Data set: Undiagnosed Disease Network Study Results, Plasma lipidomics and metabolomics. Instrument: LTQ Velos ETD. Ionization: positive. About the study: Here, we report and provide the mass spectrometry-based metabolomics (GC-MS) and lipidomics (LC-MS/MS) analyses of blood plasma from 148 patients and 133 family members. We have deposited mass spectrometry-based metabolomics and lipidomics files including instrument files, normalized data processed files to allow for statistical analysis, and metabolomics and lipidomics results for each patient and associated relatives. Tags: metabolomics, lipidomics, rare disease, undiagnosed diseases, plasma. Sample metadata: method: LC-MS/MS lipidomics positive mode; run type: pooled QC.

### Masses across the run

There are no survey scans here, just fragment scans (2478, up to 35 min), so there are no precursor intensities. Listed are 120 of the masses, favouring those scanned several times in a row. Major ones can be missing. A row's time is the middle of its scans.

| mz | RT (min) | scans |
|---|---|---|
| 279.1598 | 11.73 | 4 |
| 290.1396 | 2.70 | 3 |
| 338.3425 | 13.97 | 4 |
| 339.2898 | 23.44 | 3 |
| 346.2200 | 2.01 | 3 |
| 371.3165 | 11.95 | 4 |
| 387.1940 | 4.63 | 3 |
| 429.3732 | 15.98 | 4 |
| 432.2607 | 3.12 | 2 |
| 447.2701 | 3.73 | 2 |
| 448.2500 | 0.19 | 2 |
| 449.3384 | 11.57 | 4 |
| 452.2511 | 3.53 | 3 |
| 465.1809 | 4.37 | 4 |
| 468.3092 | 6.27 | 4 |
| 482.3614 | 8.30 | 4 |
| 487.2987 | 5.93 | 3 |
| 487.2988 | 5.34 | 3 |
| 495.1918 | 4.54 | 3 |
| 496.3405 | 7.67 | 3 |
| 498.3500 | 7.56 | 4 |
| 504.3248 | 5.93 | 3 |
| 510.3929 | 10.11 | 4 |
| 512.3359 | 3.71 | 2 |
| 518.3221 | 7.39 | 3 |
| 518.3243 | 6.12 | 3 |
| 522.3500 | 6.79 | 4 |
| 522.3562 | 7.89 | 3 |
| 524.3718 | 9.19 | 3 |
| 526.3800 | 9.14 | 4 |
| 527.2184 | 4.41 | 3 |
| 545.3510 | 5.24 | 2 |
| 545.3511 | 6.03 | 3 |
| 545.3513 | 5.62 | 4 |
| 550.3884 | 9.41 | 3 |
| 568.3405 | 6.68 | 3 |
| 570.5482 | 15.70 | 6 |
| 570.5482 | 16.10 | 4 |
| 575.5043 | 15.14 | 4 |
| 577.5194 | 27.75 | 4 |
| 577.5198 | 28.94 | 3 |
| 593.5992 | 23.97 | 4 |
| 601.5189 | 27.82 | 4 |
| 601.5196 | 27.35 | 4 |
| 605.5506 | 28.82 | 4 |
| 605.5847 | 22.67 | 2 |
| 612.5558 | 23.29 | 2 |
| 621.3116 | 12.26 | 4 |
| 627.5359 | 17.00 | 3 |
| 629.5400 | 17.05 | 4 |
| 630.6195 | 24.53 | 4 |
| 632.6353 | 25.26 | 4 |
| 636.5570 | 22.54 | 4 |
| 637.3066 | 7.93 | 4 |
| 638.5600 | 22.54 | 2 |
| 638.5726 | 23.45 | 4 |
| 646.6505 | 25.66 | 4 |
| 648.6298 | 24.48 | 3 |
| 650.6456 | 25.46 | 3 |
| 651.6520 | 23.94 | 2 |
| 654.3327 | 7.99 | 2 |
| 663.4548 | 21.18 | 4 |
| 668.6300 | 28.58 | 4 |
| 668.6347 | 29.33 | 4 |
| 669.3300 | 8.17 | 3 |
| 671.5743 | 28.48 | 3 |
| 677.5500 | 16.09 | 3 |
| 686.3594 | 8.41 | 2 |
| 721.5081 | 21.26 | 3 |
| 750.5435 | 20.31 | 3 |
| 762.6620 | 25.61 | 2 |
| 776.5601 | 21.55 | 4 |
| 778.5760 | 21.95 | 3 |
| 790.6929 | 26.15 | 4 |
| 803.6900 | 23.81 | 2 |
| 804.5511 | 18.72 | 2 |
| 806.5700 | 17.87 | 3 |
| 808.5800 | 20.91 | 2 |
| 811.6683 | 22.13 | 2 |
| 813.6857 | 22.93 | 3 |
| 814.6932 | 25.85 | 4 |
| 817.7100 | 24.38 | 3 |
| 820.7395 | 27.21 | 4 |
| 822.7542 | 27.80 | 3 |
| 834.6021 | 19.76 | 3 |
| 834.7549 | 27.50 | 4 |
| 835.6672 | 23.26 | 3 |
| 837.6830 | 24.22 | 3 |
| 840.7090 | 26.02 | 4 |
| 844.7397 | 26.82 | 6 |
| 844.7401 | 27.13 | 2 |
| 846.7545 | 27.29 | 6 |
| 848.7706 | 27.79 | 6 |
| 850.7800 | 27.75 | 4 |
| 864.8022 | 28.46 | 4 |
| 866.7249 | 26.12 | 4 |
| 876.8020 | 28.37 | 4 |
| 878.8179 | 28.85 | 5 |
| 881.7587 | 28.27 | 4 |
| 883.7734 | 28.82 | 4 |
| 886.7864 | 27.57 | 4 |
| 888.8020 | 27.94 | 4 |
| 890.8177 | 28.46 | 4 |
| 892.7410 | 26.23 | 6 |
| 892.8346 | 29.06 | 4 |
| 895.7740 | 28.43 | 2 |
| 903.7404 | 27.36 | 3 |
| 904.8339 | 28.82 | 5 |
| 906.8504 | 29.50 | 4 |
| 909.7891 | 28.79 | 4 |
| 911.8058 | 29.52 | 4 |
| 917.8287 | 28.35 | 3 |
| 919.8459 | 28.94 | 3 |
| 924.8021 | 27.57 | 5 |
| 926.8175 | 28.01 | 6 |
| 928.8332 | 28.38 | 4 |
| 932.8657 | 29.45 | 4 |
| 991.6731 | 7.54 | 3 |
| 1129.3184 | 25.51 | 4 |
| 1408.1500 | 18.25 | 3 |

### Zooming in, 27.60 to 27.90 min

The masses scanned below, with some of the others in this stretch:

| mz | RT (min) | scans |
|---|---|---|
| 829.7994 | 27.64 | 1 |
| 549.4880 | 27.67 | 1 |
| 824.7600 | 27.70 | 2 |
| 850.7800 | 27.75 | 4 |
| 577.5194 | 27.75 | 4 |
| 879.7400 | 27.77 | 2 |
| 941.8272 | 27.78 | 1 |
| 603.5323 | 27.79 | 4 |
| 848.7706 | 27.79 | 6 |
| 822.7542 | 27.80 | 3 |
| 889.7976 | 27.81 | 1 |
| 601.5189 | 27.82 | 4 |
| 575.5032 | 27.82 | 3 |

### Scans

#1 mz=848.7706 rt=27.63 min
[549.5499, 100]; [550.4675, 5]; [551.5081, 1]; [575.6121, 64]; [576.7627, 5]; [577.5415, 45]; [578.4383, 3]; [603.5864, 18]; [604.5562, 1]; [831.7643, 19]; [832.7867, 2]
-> Best ion formula, uncertain: C53H102NO6+.
Fragment ions:
575.6121 C40H79O+

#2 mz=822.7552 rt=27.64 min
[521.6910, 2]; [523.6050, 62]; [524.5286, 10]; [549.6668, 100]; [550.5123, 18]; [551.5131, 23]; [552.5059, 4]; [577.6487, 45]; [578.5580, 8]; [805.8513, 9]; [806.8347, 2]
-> Composition C51H100NO6+; not identified further. This scan alone may not settle the call.

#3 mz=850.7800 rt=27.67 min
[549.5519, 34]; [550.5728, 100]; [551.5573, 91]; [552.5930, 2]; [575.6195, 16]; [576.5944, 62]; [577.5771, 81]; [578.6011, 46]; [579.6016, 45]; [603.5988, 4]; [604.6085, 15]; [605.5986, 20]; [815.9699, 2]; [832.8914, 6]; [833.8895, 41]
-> Best ion formula, uncertain: C53H102NO6+. What was isolated is the M+2 isotope of that ion.

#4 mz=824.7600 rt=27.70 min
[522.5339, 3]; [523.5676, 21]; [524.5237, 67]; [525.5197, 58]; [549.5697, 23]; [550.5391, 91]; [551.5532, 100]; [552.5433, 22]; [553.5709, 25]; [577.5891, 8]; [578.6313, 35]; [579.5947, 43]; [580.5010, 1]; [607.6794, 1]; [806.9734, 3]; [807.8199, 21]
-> Best ion formula, uncertain: C51H100NO6+. What was isolated is the M+2 isotope of that ion.

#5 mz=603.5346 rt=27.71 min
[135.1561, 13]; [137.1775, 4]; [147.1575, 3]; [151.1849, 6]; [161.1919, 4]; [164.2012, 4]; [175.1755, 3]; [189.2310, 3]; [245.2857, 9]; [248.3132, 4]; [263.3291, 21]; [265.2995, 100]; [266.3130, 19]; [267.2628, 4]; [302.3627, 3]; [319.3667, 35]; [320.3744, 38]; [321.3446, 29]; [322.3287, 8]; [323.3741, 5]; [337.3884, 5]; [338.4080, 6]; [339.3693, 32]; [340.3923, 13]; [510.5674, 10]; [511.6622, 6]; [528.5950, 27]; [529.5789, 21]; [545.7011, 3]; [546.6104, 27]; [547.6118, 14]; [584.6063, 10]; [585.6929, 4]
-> Composition C39H71O4+; not identified further. This scan alone may not settle the call.

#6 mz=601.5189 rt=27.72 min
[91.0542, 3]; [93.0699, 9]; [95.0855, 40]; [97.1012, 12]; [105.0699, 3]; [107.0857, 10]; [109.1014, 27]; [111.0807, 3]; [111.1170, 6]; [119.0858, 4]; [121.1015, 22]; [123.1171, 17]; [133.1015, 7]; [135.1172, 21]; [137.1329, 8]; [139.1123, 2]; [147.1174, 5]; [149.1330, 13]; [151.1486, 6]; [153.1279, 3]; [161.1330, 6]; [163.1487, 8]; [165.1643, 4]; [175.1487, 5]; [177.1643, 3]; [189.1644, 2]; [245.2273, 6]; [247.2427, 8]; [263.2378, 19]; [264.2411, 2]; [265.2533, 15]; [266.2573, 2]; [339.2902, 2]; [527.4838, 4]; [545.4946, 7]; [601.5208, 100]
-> C39H69O4+; most likely C39H70O5 as [M+H-H2O]+. No structure assigned.
Fragment ions:
601.5208 precursor
545.4946 C36H65O3+ (loss of C3H4O)
527.4838 C36H63O2+ (loss of C3H6O2)
339.2902 C21H39O3+
265.2533 C18H33O+
263.2378 C18H31O+
247.2427 C18H31+
245.2273 C18H29+
189.1644 C14H21+
177.1643 C13H21+
175.1487 C13H19+
165.1643 C12H21+
163.1487 C12H19+
161.1330 C12H17+
153.1279 C10H17O+
151.1486 C11H19+
149.1330 C11H17+
147.1174 C11H15+
139.1123 C9H15O+
137.1329 C10H17+
135.1172 C10H15+
133.1015 C10H13+
123.1171 C9H15+
121.1015 C9H13+
119.0858 C9H11+
111.1170 C8H15+
111.0807 C7H11O+
109.1014 C8H13+
107.0857 C8H11+
105.0699 C8H9+
97.1012 C7H13+
95.0855 C7H11+
93.0699 C7H9+
91.0542 C7H7+

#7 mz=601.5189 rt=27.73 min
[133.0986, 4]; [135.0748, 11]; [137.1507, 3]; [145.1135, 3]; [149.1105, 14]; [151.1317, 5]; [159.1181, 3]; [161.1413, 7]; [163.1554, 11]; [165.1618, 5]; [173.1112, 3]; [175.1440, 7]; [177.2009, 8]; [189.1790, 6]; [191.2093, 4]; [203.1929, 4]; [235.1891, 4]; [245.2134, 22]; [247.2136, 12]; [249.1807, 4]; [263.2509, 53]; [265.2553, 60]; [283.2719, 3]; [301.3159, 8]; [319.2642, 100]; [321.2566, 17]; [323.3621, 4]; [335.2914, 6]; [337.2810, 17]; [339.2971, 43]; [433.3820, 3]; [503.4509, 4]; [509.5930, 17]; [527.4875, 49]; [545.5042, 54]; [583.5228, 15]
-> Best ion formula, uncertain: C39H69O4+.

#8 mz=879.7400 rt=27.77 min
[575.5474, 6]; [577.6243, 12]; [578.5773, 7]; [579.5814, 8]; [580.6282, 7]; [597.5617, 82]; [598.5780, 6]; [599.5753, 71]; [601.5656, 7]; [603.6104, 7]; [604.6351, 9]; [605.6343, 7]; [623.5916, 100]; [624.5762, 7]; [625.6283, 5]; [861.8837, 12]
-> Composition C55H100NaO6+; not identified further. Likely class: Glycerolipids. This scan alone may not settle the call.
Fragment ions:
603.6104 C41H79O2+

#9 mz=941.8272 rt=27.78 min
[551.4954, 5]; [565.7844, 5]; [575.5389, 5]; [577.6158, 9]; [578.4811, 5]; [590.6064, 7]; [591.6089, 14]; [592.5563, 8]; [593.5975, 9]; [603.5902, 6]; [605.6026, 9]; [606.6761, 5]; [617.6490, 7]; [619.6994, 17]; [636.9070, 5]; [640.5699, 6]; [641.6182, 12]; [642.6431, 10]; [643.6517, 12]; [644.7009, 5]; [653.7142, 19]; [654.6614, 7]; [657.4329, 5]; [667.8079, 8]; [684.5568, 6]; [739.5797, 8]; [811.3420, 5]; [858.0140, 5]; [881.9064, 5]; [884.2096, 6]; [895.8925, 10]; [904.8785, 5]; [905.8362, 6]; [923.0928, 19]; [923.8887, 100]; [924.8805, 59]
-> Composition C59H109N2O6+; not identified further. This ion alone may not settle the call.

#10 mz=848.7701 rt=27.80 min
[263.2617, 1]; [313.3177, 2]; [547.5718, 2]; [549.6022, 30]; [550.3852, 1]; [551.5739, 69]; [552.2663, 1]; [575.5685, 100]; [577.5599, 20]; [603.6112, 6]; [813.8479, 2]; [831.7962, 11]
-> Composition C53H102NO6+; not identified further. This scan alone may not settle the call.

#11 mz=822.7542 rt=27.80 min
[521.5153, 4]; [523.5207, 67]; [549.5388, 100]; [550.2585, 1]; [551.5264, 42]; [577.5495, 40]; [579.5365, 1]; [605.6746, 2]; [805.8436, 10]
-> Best ion formula, uncertain: C51H100NO6+. This scan alone may not settle the call. Much of the strong signal is not assigned to this ion.

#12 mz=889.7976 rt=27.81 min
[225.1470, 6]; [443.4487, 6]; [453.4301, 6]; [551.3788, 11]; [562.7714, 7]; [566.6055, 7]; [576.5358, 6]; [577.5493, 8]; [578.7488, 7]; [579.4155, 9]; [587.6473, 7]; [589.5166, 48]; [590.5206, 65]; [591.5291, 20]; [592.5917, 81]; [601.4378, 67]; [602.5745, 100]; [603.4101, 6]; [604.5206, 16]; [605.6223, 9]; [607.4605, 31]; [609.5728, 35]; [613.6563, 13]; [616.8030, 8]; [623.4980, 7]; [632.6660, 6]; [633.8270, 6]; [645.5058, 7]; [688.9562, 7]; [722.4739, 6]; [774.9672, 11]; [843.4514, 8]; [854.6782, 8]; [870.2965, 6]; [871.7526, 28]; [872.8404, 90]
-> Best ion formula, uncertain: C55H105N2O6+. This ion alone may not settle the call.
Fragment ions:
623.4980 C36H67N2O6+
605.6223 C41H81O2+
604.5206 C37H68N2O4+•
602.5745 C36H76NO5+
591.5291 C33H71N2O6+
589.5166 C33H69N2O6+
587.6473 C42H83+
576.5358 C37H70NO3+
453.4301 C29H57O3+
443.4487 C28H59O3+

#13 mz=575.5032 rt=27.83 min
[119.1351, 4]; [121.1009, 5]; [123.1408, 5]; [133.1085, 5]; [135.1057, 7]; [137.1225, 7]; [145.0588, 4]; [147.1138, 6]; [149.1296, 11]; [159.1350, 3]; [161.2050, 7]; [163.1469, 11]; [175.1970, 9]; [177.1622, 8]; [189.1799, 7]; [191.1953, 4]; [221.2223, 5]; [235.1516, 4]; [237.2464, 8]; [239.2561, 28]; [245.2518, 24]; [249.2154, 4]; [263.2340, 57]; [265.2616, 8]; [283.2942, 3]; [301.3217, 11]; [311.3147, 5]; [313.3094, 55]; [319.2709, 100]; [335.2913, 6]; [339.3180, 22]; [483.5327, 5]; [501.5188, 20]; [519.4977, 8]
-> Best ion formula, uncertain: C37H67O4+.

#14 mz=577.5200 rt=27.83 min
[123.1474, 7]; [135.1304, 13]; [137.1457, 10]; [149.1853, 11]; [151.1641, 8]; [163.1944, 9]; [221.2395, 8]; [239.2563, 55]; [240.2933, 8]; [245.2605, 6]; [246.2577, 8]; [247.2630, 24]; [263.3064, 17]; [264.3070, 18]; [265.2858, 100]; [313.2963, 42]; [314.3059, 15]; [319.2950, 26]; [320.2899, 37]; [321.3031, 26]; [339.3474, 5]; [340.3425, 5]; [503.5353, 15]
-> Best ion formula, uncertain: C37H69O4+. This scan alone may not settle the call.

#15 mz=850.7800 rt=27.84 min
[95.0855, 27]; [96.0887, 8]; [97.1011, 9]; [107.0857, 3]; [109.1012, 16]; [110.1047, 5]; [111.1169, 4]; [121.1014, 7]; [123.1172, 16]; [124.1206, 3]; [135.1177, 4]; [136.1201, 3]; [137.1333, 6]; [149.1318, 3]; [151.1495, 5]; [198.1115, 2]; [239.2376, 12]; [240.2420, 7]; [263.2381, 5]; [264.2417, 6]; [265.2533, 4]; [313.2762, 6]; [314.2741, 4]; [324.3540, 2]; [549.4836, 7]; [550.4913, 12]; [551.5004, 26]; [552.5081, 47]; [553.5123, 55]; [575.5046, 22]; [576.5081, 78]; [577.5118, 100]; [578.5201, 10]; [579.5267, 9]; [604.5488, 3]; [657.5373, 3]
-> Composition C53H102NO6+; not identified further. What was isolated is the M+2 isotope of that ion.

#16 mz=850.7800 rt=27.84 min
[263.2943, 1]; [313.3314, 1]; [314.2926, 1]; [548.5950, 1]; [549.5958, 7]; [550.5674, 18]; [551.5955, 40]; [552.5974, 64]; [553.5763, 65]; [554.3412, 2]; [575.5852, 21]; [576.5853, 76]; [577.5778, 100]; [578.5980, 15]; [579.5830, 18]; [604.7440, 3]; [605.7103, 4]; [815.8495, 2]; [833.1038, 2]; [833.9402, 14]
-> Best ion formula, uncertain: C53H102NO6+. What was isolated is the M+2 isotope of that ion.

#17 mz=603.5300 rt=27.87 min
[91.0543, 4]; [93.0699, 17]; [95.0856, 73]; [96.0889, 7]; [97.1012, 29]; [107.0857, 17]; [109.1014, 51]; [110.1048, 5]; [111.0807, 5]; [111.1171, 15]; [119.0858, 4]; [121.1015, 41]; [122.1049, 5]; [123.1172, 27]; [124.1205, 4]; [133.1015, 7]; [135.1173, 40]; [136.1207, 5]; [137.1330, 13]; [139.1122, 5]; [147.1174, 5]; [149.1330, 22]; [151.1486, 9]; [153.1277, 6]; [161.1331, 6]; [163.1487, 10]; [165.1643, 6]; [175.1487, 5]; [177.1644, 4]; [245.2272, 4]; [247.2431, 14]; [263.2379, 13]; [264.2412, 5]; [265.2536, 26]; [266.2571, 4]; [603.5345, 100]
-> Low-mass fragments fit 165.1643 C12H21+, 163.1487 C12H19+, 161.1331 C12H17+, 153.1277 C10H17O+, 151.1486 C11H19+, 149.1330 C11H17+, 147.1174 C11H15+, 139.1122 C9H15O+, 137.1330 C10H17+, 135.1173 C10H15+, 133.1015 C10H13+, 123.1172 C9H15+, 121.1015 C9H13+, 119.0858 C9H11+, 111.1171 C8H15+, 111.0807 C7H11O+, 109.1014 C8H13+, 107.0857 C8H11+, 97.1012 C7H13+, 95.0856 C7H11+, 93.0699 C7H9+, 91.0543 C7H7+. Ranked ion formulas (unconfirmed): C34H71N2O6+ 0.48. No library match.

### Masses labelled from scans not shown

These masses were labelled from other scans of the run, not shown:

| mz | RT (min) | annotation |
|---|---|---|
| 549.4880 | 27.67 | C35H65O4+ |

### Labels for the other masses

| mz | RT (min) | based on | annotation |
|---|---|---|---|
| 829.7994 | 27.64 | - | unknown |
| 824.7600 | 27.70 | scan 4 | perhaps an isotope peak of C51H100NO6+ |
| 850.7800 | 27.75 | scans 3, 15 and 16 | perhaps an isotope peak of C53H102NO6+ |
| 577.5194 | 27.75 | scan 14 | tentatively C37H69O4+ |
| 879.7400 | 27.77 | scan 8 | probably C55H100NaO6+ |
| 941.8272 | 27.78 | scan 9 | probably C59H109N2O6+ |
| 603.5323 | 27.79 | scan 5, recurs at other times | probably C39H71O4+ (perhaps background, or a peak's tail) |
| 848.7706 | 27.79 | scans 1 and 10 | tentatively C53H102NO6+ |
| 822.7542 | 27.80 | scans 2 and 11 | probably C51H100NO6+ |
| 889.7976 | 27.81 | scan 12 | tentatively C55H105N2O6+ |
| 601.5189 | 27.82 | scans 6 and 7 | probably C39H70O5 [M+H-H2O]+ |
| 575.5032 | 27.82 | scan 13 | tentatively C37H67O4+ |